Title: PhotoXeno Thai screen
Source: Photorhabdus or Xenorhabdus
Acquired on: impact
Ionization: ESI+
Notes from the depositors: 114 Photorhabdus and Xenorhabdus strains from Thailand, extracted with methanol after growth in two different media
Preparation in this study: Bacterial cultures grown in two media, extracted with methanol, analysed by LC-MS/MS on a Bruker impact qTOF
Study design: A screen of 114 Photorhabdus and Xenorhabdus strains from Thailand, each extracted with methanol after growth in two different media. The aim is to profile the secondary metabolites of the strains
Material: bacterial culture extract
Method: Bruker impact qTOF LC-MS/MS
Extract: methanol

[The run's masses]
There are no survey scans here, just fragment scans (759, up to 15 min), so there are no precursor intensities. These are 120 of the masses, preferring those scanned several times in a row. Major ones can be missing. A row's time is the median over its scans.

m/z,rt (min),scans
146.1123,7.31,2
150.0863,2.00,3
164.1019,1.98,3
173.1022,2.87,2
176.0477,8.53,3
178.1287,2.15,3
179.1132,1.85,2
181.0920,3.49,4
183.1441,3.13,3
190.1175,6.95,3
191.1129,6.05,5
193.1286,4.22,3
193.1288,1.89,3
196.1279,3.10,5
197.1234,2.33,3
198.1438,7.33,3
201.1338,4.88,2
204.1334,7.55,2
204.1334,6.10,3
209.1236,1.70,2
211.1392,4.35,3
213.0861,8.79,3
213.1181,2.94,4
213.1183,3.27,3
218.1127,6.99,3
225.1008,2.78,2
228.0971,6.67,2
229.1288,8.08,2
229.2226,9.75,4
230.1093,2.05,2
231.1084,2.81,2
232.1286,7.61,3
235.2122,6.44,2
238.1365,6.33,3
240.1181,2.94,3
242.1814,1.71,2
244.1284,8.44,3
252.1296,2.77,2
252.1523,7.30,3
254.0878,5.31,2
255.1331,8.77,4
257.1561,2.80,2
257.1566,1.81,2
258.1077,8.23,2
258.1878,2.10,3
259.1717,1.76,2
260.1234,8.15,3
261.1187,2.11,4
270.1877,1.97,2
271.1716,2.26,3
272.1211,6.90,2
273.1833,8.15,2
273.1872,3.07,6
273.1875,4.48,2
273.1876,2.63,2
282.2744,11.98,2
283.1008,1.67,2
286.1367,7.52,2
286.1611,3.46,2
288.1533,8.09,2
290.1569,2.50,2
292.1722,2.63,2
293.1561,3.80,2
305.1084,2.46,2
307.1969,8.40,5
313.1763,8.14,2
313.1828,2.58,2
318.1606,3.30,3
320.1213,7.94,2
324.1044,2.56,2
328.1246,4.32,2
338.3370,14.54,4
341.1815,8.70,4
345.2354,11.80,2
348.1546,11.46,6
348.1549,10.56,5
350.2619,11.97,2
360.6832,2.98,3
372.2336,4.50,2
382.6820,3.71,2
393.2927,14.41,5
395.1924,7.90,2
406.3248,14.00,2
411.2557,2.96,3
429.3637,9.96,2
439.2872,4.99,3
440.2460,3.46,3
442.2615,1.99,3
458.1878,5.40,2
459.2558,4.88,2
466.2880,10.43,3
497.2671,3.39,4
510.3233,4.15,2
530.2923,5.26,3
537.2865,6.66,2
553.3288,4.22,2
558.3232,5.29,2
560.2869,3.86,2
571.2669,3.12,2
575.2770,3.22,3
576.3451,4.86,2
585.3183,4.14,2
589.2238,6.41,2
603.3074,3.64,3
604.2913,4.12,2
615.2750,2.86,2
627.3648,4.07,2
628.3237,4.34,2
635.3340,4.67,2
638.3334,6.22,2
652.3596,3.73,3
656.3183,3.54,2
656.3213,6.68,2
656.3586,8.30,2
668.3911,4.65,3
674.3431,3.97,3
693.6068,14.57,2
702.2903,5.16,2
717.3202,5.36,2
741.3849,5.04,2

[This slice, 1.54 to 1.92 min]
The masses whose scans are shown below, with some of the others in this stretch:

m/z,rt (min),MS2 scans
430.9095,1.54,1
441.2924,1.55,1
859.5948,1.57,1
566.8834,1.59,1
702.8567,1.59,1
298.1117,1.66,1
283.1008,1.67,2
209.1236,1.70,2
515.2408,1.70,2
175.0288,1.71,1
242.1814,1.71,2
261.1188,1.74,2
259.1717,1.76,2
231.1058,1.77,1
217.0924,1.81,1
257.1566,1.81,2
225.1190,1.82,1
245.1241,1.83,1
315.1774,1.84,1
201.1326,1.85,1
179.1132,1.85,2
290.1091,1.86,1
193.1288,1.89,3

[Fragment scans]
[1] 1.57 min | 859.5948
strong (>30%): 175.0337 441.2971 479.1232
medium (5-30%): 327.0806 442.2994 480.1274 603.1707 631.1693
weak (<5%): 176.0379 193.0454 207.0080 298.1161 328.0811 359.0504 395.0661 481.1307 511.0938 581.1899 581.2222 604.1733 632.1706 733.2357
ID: Best ion formula, uncertain: C52H84NaO8+. This scan alone may not settle the call. Estimated probability 0.88.
Possible structures for C26H42O4 [2M+Na]+ (probability): Diisononyl phthalate, CC(C)CCCCCCOC(=O)c1ccccc1C(=O)OCCCCCCC(C)C: 0.21; bis(2,4-dimethylheptyl) benzene-1,2-dicarboxylate, CCCC(C)CC(C)COC(=O)c1ccccc1C(=O)OCC(C)CC(C)CCC: 0.08; Bis(3,5,5-trimethylhexyl) phthalate, CC(CCOC(=O)c1ccccc1C(=O)OCCC(C)CC(C)(C)C)CC(C)(C)C: 0.07; Dinonyl phthalate, CCCCCCCCCOC(=O)c1ccccc1C(=O)OCCCCCCCCC: 0.04; bis(2,6-dimethylheptyl) benzene-1,2-dicarboxylate, CC(C)CCCC(C)COC(=O)c1ccccc1C(=O)OCC(C)CCCC(C)C: 0.03; none of these: 0.57
Peaks: 175.0337 C8H8NaO3+

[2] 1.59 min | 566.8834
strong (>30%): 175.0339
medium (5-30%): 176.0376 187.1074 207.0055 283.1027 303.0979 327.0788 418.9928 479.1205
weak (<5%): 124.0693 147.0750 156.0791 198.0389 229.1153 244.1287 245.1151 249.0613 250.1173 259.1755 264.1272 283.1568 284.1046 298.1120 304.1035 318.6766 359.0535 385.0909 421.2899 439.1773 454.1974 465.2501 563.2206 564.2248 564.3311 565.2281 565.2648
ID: Reads as salt cluster ion (C8O8F12Na5+). This scan alone may not settle the call. Estimated probability 0.82.

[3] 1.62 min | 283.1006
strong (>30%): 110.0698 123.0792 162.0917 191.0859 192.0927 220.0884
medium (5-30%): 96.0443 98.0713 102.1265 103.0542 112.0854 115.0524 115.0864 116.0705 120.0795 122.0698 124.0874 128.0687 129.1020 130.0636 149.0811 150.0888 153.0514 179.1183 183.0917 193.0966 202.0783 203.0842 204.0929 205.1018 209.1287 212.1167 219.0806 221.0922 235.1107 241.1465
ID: Best ion formula, uncertain: C14H16N2NaO3+. Another ion of the same compound would help confirm this.

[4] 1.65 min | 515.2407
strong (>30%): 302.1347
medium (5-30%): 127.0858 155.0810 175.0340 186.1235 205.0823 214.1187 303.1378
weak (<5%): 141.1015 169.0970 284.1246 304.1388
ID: Ion C21H35N6O9+, likely [M+H]+ of C21H34N6O9; structure open. Estimated probability 1.00. Likely class: Carboxylic acids and derivatives.
Possible structures for C21H34N6O9 [M+H]+ (probability): CC(C)C(NC(=O)C(N)CC(N)=O)C(=O)N1CCCC1C(=O)NCC(=O)NC(CCC(=O)O)C(=O)O (in silico): 0.21; none of these: 0.79
Peaks: 127.0858 C6H11N2O+; 141.1015 C7H13N2O+; 155.0810 C7H11N2O2+; 169.0970 C8H13N2O2+; 186.1235 C8H16N3O2+; 214.1187 C9H16N3O3+

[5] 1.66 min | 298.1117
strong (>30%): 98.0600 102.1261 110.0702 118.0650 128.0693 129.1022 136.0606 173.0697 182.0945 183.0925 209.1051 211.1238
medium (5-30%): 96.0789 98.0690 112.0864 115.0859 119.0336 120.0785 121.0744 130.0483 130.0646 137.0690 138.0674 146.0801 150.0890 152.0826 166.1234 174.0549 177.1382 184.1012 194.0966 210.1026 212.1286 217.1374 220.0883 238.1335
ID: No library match. Formula: undetermined. Losses from the precursor: C6H10O5 to 136.0606. Low-mass fragments fit 166.1234 C10H16NO+, 146.0801 C6H12NO3+, 115.0859 C5H11N2O+, 102.1261 C6H16N+.

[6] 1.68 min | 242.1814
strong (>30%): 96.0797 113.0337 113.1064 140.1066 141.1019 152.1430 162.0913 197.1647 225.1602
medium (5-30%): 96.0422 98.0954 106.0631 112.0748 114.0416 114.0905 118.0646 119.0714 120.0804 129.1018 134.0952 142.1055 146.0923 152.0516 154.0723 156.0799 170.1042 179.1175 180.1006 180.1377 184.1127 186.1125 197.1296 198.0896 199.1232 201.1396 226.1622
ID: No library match. Formula: undetermined.

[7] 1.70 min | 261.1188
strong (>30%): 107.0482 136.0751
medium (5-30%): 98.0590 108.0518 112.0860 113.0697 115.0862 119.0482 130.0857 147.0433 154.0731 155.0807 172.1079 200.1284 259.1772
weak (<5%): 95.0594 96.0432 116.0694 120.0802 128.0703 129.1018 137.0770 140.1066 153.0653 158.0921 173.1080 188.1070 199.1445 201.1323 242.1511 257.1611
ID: [M+H]+ of C14H16N2O3; probably cyclo(tyrosyl-prolyl), O=C1NC(Cc2ccc(O)cc2)C(=O)N2CCCC12 or a near isomer. Estimated probability 0.83. Likely class: Carboxylic acids and derivatives.
Peaks: 96.0432 C5H6NO+; 98.0590 C5H8NO+; 107.0482 C7H7O+; 113.0697 C5H9N2O+; 115.0862 C5H11N2O+; 119.0482 C8H7O+; 130.0857 C6H12NO2+; 136.0751 C8H10NO+; 147.0433 C9H7O2+; 155.0807 C7H11N2O2+

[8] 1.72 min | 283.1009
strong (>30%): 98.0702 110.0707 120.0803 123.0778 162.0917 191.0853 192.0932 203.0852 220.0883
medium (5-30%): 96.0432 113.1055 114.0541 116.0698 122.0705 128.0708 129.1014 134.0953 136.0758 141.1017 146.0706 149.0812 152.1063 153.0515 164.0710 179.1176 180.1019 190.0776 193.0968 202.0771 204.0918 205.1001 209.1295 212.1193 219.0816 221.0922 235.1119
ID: Elutes with scan 7, and the two masses fit one molecule, C14H16N2O3, as [M+H]+ there and [M+Na]+ here. So this ion is probably C14H16N2NaO3+.

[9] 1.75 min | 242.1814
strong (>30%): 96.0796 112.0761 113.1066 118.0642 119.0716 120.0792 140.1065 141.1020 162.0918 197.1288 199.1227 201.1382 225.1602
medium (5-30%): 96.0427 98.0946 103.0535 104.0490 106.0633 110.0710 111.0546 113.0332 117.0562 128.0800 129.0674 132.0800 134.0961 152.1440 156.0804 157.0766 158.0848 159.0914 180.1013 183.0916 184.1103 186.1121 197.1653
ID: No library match. Formula: undetermined.

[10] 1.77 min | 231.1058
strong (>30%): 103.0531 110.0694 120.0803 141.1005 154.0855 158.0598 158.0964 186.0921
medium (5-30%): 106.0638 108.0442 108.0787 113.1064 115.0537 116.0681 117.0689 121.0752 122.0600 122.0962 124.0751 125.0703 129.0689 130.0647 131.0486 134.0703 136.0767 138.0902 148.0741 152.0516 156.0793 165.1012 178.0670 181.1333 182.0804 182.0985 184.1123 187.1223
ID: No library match. Formula: undetermined. Low-mass fragments fit 116.0681 C5H10NO2+.

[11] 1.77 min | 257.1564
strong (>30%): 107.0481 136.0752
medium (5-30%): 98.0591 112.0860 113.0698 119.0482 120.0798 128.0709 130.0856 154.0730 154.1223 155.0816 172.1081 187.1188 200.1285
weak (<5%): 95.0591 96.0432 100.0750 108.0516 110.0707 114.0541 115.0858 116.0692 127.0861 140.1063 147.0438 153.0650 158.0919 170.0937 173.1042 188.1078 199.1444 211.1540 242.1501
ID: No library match. Formula candidates: C11H21N4O3+, score 0.24.

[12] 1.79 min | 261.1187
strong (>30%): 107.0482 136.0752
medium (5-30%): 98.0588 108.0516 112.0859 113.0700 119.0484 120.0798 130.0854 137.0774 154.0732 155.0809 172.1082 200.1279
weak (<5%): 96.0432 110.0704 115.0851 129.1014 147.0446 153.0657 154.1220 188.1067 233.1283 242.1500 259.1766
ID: [M+H]+ of C14H16N2O3; probably cyclo(tyrosyl-prolyl), O=C1NC(Cc2ccc(O)cc2)C(=O)N2CCCC12 or a near isomer. Estimated probability 0.85. Likely class: Carboxylic acids and derivatives.
Peaks: 96.0432 C5H6NO+; 98.0588 C5H8NO+; 107.0482 C7H7O+; 113.0700 C5H9N2O+; 119.0484 C8H7O+; 130.0854 C6H12NO2+; 136.0752 C8H10NO+; 155.0809 C7H11N2O2+

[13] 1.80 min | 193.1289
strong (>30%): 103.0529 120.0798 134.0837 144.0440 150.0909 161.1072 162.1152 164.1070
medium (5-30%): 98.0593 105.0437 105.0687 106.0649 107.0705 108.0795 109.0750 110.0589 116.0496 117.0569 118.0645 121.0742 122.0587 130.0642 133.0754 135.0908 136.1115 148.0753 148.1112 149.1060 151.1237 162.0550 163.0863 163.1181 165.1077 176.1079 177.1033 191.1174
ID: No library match. Formula: undetermined.

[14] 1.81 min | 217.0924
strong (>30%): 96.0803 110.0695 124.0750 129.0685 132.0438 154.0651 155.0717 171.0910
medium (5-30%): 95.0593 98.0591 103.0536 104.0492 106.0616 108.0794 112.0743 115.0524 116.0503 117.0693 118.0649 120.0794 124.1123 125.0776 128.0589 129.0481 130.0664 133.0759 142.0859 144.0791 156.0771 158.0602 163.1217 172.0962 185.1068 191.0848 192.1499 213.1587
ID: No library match. Formula: undetermined. Low-mass fragments fit 124.1123 C8H14N+.

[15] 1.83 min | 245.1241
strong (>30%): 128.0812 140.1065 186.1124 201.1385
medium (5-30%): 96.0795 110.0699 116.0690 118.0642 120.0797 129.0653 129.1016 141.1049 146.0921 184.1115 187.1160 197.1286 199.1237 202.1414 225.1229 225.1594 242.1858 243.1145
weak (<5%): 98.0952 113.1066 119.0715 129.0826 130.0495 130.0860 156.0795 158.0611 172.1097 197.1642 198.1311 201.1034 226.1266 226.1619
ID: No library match. Formula candidates: C14H17N2O2+, score 0.20. Low-mass fragments fit 116.0690 C5H10NO2+.

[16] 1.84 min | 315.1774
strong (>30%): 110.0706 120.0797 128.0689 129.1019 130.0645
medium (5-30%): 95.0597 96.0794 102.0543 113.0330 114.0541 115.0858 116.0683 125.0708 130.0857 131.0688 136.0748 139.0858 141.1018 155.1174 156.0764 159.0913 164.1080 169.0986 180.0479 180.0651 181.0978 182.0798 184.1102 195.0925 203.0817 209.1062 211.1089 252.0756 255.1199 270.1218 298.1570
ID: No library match. Formula: undetermined. Losses from the precursor: C2H7N to 270.1218. Low-mass fragments fit 116.0683 C5H10NO2+, 115.0858 C5H11N2O+, 102.0543 C4H8NO2+.

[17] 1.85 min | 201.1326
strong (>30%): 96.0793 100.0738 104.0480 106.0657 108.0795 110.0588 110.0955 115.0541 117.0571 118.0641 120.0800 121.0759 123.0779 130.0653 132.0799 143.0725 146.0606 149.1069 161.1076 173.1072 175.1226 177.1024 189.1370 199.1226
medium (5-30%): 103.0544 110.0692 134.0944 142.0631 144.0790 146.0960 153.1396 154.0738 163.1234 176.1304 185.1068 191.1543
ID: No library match. Formula: undetermined. Losses from the precursor: C3H9NO2 to 110.0692. Low-mass fragments fit 153.1396 C9H17N2+.

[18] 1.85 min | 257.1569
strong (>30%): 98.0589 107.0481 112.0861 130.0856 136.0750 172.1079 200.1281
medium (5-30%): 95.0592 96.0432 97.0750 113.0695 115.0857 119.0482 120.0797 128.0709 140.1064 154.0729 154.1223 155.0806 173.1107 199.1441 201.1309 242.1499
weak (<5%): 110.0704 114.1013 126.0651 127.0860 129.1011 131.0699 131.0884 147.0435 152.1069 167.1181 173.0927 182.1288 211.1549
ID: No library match. Formula candidates: C11H21N4O3+, score 0.21. Low-mass fragments fit 115.0857 C5H11N2O+.

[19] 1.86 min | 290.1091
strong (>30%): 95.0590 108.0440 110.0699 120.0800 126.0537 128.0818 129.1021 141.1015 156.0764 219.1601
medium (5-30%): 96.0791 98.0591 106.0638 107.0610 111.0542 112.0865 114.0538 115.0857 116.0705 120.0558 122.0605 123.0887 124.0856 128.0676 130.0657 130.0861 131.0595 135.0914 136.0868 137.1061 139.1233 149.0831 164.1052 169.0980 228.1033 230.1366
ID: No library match. Formula: undetermined. Low-mass fragments fit 139.1233 C8H15N2+, 116.0705 C5H10NO2+, 115.0857 C5H11N2O+.

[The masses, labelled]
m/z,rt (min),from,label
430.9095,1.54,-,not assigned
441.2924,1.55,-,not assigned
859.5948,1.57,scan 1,tentatively C52H84NaO8+
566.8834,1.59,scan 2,probably a salt cluster ion
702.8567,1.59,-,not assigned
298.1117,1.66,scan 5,not assigned
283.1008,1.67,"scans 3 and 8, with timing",probably [M+Na]+ of the molecule that gives 261.1188 (likely cyclo(tyrosyl-prolyl) or an isomer)
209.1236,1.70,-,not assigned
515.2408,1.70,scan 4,probably C21H34N6O9 [M+H]+
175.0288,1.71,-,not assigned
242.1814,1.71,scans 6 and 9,not assigned
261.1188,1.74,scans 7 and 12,"likely cyclo(tyrosyl-prolyl) or an isomer, C14H16N2O3 [M+H]+"
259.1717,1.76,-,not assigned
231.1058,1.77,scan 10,not assigned
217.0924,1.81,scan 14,not assigned
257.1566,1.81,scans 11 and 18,not assigned
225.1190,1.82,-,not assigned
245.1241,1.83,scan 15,not assigned
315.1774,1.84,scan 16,not assigned
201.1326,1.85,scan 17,not assigned
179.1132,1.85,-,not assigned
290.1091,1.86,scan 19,not assigned
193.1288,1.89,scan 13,not assigned

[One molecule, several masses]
- At 1.74 min, 2 masses probably come from one molecule, likely cyclo(tyrosyl-prolyl) or an isomer (C14H16N2O3): 261.1188 [M+H]+ and 283.1008 [M+Na]+.